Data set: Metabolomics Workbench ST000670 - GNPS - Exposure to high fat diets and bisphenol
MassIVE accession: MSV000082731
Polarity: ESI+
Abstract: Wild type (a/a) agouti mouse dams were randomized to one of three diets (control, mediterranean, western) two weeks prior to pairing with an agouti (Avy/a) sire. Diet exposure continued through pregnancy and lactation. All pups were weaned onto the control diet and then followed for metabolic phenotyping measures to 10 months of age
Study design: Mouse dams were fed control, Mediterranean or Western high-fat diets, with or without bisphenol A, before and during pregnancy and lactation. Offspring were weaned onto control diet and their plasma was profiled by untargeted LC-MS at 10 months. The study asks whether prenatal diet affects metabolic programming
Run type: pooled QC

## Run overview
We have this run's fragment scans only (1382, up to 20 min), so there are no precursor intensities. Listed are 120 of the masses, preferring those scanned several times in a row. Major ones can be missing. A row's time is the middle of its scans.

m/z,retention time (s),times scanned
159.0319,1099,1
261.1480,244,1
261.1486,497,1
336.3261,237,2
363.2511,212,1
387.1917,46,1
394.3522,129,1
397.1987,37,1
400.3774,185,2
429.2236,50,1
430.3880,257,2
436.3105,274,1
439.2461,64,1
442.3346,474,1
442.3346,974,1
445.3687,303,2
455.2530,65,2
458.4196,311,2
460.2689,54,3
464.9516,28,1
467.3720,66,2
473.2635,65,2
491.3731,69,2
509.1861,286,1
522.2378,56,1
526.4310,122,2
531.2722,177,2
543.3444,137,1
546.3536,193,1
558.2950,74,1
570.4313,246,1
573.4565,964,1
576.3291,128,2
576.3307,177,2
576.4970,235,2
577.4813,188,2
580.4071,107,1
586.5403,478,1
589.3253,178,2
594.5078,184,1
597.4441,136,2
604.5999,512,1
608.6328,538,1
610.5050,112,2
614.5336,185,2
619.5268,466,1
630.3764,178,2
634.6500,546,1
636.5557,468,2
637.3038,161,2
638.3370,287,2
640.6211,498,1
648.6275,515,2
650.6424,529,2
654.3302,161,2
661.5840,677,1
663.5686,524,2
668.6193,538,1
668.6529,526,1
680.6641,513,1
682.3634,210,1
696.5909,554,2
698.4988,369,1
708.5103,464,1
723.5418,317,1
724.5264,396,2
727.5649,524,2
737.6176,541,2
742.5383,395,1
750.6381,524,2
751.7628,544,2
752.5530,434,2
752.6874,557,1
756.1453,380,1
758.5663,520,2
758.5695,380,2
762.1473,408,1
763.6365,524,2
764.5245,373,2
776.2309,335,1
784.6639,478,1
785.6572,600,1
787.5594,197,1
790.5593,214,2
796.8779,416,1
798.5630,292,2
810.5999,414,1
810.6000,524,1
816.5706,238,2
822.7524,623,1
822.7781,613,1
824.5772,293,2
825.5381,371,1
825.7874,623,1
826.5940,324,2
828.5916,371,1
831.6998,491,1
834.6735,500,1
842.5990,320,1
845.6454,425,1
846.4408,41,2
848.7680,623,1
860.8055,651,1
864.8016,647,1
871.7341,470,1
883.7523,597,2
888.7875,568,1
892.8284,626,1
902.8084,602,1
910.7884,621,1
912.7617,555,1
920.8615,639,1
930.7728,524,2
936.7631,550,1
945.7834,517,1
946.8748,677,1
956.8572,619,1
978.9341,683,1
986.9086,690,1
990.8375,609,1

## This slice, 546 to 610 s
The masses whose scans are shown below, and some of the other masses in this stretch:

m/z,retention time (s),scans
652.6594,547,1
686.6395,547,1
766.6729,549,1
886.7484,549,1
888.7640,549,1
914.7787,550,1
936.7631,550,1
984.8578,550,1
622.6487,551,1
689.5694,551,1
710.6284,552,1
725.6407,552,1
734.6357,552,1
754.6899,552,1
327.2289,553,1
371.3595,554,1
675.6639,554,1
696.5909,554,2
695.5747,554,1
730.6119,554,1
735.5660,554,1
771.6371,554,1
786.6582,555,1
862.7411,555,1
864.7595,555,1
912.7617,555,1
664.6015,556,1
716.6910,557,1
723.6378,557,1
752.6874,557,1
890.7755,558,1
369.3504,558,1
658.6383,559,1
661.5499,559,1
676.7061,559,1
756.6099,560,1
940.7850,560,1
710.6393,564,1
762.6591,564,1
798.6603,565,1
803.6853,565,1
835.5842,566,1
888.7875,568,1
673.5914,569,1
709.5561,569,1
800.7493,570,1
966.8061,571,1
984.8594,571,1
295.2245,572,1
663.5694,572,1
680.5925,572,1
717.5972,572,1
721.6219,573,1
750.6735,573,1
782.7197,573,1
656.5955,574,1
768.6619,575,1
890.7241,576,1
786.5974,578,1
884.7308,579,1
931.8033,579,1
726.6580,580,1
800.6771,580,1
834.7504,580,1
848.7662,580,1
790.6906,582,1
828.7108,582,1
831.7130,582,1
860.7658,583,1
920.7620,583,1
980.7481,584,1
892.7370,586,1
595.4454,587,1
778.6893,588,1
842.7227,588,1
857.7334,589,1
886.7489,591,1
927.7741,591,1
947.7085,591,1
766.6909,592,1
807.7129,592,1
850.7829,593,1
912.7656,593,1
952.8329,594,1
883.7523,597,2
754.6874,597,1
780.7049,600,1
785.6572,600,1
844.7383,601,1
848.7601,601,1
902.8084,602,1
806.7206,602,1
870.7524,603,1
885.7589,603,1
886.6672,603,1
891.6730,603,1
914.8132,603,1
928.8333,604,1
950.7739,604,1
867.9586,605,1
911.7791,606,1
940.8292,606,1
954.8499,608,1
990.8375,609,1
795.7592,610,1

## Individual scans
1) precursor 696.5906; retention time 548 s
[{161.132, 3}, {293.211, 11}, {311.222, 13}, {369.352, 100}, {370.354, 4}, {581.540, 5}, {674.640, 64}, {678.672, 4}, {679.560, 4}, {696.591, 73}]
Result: Ion C45H78NO4+, likely [M+NH4]+ of C45H74O4; structure open. Estimated probability 0.94. Class: Steroids and steroid derivatives.
Fragment ions:
  696.591: C45H78NO4+ (precursor)
  369.352: C27H45+
  311.222: C18H31O4+
  293.211: C18H29O3+

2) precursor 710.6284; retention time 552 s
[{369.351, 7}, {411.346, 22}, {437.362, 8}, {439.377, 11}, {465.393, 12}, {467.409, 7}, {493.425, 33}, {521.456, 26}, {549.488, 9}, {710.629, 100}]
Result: Lipid: TG 40:1 (C43H80O6, [M+NH4]+).
Fragment ions:
  710.629: C43H84NO6+ (precursor)
  549.488: C35H65O4+
  521.456: C33H61O4+
  493.425: C31H57O4+
  467.409: C29H55O4+
  465.393: C29H53O4+
  439.377: C27H51O4+
  437.362: C27H49O4+
  411.346: C25H47O4+
  369.351: C27H45+

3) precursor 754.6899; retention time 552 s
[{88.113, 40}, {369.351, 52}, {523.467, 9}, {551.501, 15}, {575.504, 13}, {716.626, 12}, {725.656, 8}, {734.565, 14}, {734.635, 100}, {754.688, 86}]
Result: Tentative composition C46H92NO6+.

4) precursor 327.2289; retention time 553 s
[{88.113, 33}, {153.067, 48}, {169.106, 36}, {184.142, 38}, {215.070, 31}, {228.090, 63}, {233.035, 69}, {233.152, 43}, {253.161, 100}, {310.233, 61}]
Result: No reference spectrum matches. Formula: undetermined. Small ions: 88.113 C5H14N+.

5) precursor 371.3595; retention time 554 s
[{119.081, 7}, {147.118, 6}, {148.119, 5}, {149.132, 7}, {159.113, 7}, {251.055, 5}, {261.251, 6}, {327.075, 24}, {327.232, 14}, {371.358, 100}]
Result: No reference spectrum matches. Formula: undetermined. Small ions: 159.113 C7H15N2O2+, 149.132 C11H17+, 147.118 C11H15+, 119.081 C4H11N2O2+.

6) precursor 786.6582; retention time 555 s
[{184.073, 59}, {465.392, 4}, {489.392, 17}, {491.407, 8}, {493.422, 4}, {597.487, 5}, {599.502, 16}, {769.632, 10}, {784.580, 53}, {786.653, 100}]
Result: Level 3: TG 46:5 | C49H84O6 | [M+NH4]+.
Fragment ions:
  786.653: C49H88NO6+ (precursor)
  769.632: C49H85O6+
  599.502: C39H67O4+
  597.487: C39H65O4+
  491.407: C31H55O4+
  489.392: C31H53O4+
  465.392: C29H53O4+

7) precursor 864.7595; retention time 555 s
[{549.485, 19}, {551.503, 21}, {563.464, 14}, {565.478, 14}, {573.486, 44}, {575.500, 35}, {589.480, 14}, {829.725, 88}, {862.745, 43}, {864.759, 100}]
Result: Ion C53H102NO7+, likely [M+NH4]+ of C53H98O7; structure open. Estimated probability 0.78.
Fragment ions:
  864.759: C53H102NO7+ (precursor)
  829.725: C53H97O6+
  575.500: C37H67O4+
  563.464: C35H63O5+
  551.503: C35H67O4+
  549.485: C35H65O4+

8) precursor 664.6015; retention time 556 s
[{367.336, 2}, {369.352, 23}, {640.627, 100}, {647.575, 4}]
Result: Ion formula C45H78NO2+; adduct and structure open. Some main peaks are unassigned, so the spectrum may be mixed.

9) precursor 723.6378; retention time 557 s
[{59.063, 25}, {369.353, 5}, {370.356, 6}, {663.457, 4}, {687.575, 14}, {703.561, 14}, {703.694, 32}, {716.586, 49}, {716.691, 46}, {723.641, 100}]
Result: Tentative composition C47H83N2O3+. Another ion of the same compound would help confirm this. Some main peaks are unassigned, so the spectrum may be mixed.

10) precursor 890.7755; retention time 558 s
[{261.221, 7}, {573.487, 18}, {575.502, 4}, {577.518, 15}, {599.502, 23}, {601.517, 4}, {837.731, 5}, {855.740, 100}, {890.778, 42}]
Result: Ion C55H104NO7+, likely [M+NH4]+ of C55H100O7; structure open. Estimated probability 0.99. Class: Glycerolipids.
Fragment ions:
  890.778: C55H104NO7+ (precursor)
  855.740: C55H99O6+
  837.731: C55H97O5+
  601.517: C39H69O4+
  577.518: C37H69O4+
  573.487: C37H65O4+
  261.221: C18H29O+

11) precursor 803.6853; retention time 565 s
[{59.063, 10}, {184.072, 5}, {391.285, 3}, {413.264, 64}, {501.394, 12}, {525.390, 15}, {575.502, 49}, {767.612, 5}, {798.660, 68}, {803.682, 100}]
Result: Ion formula C49H91N2O6+; adduct and structure open. Another ion of the same compound would help confirm this. Estimated probability 0.97.
Fragment ions:
  803.682: C49H91N2O6+ (precursor)
  525.390: C29H53N2O6+
  501.394: C32H53O4+
  413.264: C21H37N2O6+
  391.285: C24H39O4+

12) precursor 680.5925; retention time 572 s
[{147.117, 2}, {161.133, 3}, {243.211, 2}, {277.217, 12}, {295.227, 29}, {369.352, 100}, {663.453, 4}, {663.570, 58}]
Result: Ion C45H78NO3+, likely [M+NH4]+ of C45H74O3; structure open. Estimated probability 1.00. Class: Steroids and steroid derivatives.
Fragment ions:
  663.570: C45H75O3+
  369.352: C27H45+
  295.227: C18H31O3+
  277.217: C18H29O2+
Ranked candidates for C45H74O3 [M+NH4]+:
  CCCCCc1oc(CCCCCCC(=O)OC2CCC3(C)C(=CCC4C3CCC3(C)C(C(C)CCCC(C)C)CCC43)C2)c(C)c1C 0.14
  CCCc1oc(CCCCCCCCC(=O)OC2CCC3(C)C(=CCC4C3CCC3(C)C(C(C)CCCC(C)C)CCC43)C2)c(C)c1C 0.10
  none of these 0.76

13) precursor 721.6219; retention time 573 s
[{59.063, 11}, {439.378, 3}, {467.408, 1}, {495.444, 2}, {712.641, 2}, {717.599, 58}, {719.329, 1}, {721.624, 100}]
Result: Ion formula C47H81N2O3+; adduct and structure open. Another ion of the same compound would help confirm this.

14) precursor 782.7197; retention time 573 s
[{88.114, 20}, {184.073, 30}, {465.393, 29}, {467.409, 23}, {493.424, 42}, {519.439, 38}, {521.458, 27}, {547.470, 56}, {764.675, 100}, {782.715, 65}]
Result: Tentative composition C48H96NO6+. Some main peaks are unassigned, so the spectrum may be mixed.

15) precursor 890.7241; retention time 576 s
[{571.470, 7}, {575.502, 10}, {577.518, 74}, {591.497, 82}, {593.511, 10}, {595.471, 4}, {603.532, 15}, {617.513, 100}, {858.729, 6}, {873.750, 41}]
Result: Tentative composition C57H96NO6+.
Fragment ions:
  617.513: C39H69O5+
  603.532: C39H71O4+
  595.471: C39H63O4+
  593.511: C37H69O5+
  591.497: C37H67O5+
  577.518: C37H69O4+
  575.502: C37H67O4+
  571.470: C37H63O4+

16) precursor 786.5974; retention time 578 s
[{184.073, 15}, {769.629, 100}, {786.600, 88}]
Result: Tentative composition C44H85NO8P+.

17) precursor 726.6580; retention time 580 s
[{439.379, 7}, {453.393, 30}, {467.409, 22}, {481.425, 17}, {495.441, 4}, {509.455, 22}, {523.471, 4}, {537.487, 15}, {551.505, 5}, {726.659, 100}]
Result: Lipid: TG 41:0 (C44H84O6, [M+NH4]+).
Fragment ions:
  726.659: C44H88NO6+ (precursor)
  551.505: C35H67O4+
  537.487: C34H65O4+
  523.471: C33H63O4+
  509.455: C32H61O4+
  495.441: C31H59O4+
  481.425: C30H57O4+
  467.409: C29H55O4+
  453.393: C28H53O4+
  439.379: C27H51O4+

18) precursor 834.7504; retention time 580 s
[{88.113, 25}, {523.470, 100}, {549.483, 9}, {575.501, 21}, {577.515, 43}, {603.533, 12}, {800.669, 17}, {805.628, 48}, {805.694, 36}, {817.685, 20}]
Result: Formula only (level 4): ion C52H100NO6+; adduct uncertain.
Fragment ions:
  603.533: C39H71O4+
  575.501: C37H67O4+
  523.470: C33H63O4+
  88.113: C5H14N+

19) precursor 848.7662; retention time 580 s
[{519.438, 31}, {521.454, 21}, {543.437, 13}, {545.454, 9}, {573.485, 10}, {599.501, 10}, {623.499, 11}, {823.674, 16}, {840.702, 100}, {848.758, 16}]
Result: Tentative composition C53H102NO6+. Some main peaks are unassigned, so the spectrum may be mixed.

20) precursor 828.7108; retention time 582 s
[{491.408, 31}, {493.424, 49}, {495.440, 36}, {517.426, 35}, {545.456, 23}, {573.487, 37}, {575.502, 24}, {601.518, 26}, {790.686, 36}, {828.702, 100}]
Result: Tentative composition C52H94NO6+.
Fragment ions:
  828.702: C52H94NO6+ (precursor)
  601.518: C39H69O4+
  575.502: C37H67O4+
  573.487: C37H65O4+
  545.456: C35H61O4+
  517.426: C33H57O4+
  495.440: C31H59O4+
  493.424: C31H57O4+
  491.408: C31H55O4+

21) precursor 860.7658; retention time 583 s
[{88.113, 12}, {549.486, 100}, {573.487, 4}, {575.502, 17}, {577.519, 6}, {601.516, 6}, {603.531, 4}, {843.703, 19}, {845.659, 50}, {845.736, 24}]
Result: Tentative composition C54H102NO6+.
Fragment ions:
  601.516: C39H69O4+
  577.519: C37H69O4+
  575.502: C37H67O4+
  573.487: C37H65O4+
  549.486: C35H65O4+

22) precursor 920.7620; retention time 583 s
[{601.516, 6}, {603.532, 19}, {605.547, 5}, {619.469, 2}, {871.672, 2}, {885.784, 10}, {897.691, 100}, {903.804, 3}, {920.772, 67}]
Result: Tentative composition C59H100NO6+. The selected precursor is its M+2 isotope peak.

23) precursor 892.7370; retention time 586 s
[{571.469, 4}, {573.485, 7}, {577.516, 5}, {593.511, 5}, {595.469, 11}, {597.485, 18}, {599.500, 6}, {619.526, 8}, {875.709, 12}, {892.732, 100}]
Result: Level 3: TG 54:8 | C57H94O6 | [M+NH4]+.
Fragment ions:
  892.732: C57H98NO6+ (precursor)
  875.709: C57H95O6+
  619.526: C39H71O5+
  599.500: C39H67O4+
  597.485: C39H65O4+
  595.469: C39H63O4+
  593.511: C37H69O5+
  577.516: C37H69O4+
  573.485: C37H65O4+
  571.469: C37H63O4+

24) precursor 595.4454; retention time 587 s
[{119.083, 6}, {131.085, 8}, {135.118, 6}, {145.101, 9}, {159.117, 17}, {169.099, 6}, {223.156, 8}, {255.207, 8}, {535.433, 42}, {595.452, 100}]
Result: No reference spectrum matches. Formula: undetermined. Small ions: 159.117 C12H15+, 145.101 C11H13+, 135.118 C10H15+.

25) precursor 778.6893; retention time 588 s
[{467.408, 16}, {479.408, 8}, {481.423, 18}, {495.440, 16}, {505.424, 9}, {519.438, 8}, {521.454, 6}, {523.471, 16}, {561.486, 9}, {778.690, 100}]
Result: [M+NH4]+ of TG 45:2, C48H88O6 (rule-based lipid annotation).
Fragment ions:
  778.690: C48H92NO6+ (precursor)
  561.486: C36H65O4+
  523.471: C33H63O4+
  521.454: C33H61O4+
  519.438: C33H59O4+
  505.424: C32H57O4+
  495.440: C31H59O4+
  481.423: C30H57O4+
  479.408: C30H55O4+
  467.408: C29H55O4+

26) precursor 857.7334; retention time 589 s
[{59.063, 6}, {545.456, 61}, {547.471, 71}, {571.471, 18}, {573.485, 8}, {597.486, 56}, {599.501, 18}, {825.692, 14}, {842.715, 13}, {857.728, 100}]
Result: Ion formula C53H97N2O6+; adduct and structure open. Another ion of the same compound would help confirm this. Estimated probability 0.93.
Fragment ions:
  857.728: C53H97N2O6+ (precursor)
  842.715: C52H94N2O6+•
  545.456: C35H61O4+

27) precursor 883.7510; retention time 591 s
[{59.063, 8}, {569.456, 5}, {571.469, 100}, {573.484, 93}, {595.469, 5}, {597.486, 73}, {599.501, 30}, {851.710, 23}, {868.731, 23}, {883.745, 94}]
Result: Tentative composition C55H99N2O6+. Another ion of the same compound would help confirm this. Estimated probability 0.63.
Fragment ions:
  883.745: C55H99N2O6+ (precursor)
  868.731: C54H96N2O6+•
  569.456: C37H61O4+

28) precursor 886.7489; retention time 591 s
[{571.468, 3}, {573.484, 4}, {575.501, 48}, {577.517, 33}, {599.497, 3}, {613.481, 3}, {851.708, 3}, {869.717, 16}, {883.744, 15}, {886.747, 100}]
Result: Tentative composition C55H100NO7+.
Fragment ions:
  886.747: C55H100NO7+ (precursor)
  851.708: C55H95O6+
  613.481: C39H65O5+
  577.517: C37H69O4+
  575.501: C37H67O4+

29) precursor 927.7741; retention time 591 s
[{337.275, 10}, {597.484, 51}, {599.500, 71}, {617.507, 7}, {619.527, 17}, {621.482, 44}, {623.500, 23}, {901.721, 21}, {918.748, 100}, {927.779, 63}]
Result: Tentative composition C57H103N2O7+. Another ion of the same compound would help confirm this. Estimated probability 0.78.
Fragment ions:
  927.779: C57H103N2O7+ (precursor)
  621.482: C36H65N2O6+
  617.507: C34H69N2O7+
  337.275: C21H37O3+

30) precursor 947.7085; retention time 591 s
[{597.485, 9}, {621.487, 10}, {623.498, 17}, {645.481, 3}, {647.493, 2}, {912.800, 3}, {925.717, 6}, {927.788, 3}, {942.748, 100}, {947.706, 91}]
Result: Tentative composition C61H96NaO6+.

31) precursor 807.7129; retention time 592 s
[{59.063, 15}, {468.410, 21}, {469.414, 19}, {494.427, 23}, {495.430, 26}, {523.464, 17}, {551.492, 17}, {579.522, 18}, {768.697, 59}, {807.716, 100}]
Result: Tentative composition C49H95N2O6+. Another ion of the same compound would help confirm this. Estimated probability 0.63.

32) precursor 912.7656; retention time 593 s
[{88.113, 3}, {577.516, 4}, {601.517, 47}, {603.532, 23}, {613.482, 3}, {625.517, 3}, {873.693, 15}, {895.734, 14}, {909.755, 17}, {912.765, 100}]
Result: Tentative composition C57H102NO7+.
Fragment ions:
  912.765: C57H102NO7+ (precursor)
  895.734: C57H99O7+
  625.517: C41H69O4+
  613.482: C39H65O5+
  603.532: C39H71O4+
  601.517: C39H69O4+
  577.516: C37H69O4+

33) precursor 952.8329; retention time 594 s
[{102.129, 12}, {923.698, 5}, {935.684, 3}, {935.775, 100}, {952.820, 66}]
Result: Tentative composition C61H110NO6+. Some main peaks are unassigned, so the spectrum may be mixed.

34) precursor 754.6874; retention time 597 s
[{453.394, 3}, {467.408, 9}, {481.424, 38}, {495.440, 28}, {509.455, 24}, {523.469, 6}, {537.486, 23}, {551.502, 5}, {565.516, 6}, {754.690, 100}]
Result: [M+NH4]+ of TG 43:0, C46H88O6 (rule-based lipid annotation).
Fragment ions:
  754.690: C46H92NO6+ (precursor)
  565.516: C36H69O4+
  551.502: C35H67O4+
  537.486: C34H65O4+
  523.469: C33H63O4+
  509.455: C32H61O4+
  495.440: C31H59O4+
  481.424: C30H57O4+
  467.408: C29H55O4+
  453.394: C28H53O4+

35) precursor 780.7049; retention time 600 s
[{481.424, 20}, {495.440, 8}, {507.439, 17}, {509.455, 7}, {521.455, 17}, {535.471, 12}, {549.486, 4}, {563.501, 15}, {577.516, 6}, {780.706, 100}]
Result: Lipid: TG 45:1 (C48H90O6, [M+NH4]+). Only the total of carbons and double bonds is known.
Fragment ions:
  780.706: C48H94NO6+ (precursor)
  577.516: C37H69O4+
  563.501: C36H67O4+
  549.486: C35H65O4+
  535.471: C34H63O4+
  521.455: C33H61O4+
  509.455: C32H61O4+
  507.439: C32H59O4+
  495.440: C31H59O4+
  481.424: C30H57O4+

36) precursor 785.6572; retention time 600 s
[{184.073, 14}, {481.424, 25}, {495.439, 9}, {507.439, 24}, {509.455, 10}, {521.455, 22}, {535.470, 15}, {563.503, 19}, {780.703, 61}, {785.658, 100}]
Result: Comes out with scan 35, and together they fit one molecule, C48H90O6, as [M+NH4]+ there and [M+Na]+ here. The ion is then C48H90NaO6+.

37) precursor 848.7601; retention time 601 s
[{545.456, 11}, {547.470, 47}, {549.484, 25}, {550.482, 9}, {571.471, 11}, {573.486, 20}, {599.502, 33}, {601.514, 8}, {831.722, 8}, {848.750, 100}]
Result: Tentative composition C53H100NO6+. The selected precursor is its M+2 isotope peak.

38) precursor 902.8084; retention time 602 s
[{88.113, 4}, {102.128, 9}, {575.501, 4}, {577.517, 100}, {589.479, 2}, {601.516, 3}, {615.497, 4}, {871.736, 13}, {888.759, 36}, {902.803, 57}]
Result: Tentative composition C57H108NO6+.
Fragment ions:
  577.517: C37H69O4+
  575.501: C37H67O4+

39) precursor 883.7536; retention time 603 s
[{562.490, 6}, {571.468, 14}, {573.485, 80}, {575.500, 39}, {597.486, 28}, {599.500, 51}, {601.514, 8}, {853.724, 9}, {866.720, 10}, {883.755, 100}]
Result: Tentative composition C56H100NO6+.

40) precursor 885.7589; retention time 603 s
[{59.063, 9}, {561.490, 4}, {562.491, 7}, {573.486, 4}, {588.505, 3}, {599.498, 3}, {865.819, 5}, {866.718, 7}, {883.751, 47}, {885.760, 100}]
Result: Tentative composition C55H101N2O6+. Another ion of the same compound would help confirm this.

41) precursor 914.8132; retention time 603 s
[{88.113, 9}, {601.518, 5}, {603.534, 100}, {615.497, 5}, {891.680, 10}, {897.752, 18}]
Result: Ion C58H108NO6+, likely [M+NH4]+ of C58H104O6; structure open. Estimated probability 0.99. Class: Glycerolipids.
Fragment ions:
  615.497: C39H67O5+
  603.534: C39H71O4+
  601.518: C39H69O4+

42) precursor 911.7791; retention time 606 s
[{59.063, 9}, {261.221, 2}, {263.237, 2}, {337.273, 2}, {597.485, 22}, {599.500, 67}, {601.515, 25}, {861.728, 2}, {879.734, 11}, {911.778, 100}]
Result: Tentative composition C57H103N2O6+. Another ion of the same compound would help confirm this. Estimated probability 0.76.
Fragment ions:
  911.778: C57H103N2O6+ (precursor)
  879.734: C56H97NO6+•
  601.515: C34H69N2O6+

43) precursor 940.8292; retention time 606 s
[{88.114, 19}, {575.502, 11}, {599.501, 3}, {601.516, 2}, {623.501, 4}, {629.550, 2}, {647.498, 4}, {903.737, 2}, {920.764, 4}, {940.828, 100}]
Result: Tentative composition C60H110NO6+.

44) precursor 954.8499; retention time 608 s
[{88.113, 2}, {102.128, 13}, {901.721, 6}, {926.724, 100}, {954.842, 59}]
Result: Tentative composition C61H112NO6+. A better scan would help confirm this. Some main peaks are unassigned, so the spectrum may be mixed.

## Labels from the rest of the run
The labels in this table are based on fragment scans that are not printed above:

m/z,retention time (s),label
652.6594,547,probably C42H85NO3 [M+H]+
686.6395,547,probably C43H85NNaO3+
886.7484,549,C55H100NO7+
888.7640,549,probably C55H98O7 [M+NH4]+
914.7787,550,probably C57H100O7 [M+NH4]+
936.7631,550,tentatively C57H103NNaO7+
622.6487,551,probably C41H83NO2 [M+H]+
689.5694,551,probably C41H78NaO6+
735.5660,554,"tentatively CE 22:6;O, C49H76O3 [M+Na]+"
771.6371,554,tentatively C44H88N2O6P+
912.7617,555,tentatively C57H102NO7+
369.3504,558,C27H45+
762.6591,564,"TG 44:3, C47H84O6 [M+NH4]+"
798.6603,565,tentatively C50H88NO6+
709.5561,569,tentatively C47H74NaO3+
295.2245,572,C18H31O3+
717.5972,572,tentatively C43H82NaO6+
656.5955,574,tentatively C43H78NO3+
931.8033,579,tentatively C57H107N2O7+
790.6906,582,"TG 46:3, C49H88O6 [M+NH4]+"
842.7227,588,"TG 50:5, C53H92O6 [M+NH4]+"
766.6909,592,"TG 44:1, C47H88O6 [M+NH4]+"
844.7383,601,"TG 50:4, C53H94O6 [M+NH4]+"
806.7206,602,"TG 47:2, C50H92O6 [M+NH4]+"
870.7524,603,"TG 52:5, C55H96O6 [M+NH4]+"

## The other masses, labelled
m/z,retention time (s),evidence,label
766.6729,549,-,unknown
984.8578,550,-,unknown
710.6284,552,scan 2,"TG 40:1, C43H80O6 [M+NH4]+"
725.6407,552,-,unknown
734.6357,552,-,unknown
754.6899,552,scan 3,tentatively C46H92NO6+
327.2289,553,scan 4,unknown
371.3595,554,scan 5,unknown
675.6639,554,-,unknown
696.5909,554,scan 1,probably C45H74O4 [M+NH4]+
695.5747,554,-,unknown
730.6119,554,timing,probably [M+NH4]+ of the molecule that gives 735.5660 (tentatively CE 22:6;O)
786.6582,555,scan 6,"TG 46:5, C49H84O6 [M+NH4]+"
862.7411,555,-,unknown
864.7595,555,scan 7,probably C53H98O7 [M+NH4]+
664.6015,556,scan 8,probably C45H78NO2+ (the spectrum may be mixed)
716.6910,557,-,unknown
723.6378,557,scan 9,tentatively C47H83N2O3+ (the spectrum may be mixed)
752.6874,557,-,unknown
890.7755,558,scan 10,probably C55H100O7 [M+NH4]+
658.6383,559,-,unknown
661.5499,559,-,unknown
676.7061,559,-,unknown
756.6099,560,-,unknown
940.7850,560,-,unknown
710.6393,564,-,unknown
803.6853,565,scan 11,probably C49H91N2O6+
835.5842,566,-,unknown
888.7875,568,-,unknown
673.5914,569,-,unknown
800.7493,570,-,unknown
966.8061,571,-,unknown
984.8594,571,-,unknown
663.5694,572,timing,probably [M+H]+ of the molecule that gives 680.5925 (C45H74O3)
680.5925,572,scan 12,probably C45H74O3 [M+NH4]+
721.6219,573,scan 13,probably C47H81N2O3+
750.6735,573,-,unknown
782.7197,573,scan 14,tentatively C48H96NO6+ (the spectrum may be mixed)
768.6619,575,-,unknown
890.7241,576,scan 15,tentatively C57H96NO6+
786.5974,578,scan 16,tentatively C44H85NO8P+
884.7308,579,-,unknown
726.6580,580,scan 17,"TG 41:0, C44H84O6 [M+NH4]+"
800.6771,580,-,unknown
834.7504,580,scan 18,C52H100NO6+
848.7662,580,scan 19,tentatively C53H102NO6+ (the spectrum may be mixed)
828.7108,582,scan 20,tentatively C52H94NO6+
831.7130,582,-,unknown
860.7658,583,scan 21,tentatively C54H102NO6+
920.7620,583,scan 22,perhaps an isotope peak of C59H100NO6+
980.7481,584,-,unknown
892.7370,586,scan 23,"TG 54:8, C57H94O6 [M+NH4]+"
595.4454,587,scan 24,unknown
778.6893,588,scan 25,"TG 45:2, C48H88O6 [M+NH4]+"
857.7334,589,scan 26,probably C53H97N2O6+
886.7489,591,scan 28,tentatively C55H100NO7+
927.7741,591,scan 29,tentatively C57H103N2O7+
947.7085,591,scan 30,tentatively C61H96NaO6+
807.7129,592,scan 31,tentatively C49H95N2O6+
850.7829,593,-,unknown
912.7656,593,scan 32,tentatively C57H102NO7+
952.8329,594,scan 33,tentatively C61H110NO6+ (the spectrum may be mixed)
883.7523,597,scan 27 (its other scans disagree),tentatively C55H99N2O6+
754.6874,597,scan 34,"TG 43:0, C46H88O6 [M+NH4]+"
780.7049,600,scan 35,"TG 45:1, C48H90O6 [M+NH4]+"
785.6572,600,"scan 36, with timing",probably [M+Na]+ of the molecule that gives 780.7049 (TG 45:1)
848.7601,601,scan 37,perhaps an isotope peak of C53H100NO6+
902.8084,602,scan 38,tentatively C57H108NO6+
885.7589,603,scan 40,tentatively C55H101N2O6+
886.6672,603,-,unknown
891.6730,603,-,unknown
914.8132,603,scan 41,probably C58H104O6 [M+NH4]+
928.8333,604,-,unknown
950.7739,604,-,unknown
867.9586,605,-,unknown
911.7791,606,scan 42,tentatively C57H103N2O6+
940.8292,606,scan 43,tentatively C60H110NO6+
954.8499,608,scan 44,tentatively C61H112NO6+ (the spectrum may be mixed)
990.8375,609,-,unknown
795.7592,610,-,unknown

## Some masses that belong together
- At 554 s, 2 masses probably come from one molecule, tentatively CE 22:6;O (C49H76O3): 735.5660 [M+Na]+ and 730.6119 [M+NH4]+.
- At 572 s, 2 masses probably come from one molecule, C45H74O3: 680.5925 [M+NH4]+ and 663.5694 [M+H]+.
- At 600 s, 2 masses probably come from one molecule, TG 45:1 (C48H90O6): 780.7049 [M+NH4]+ and 785.6572 [M+Na]+.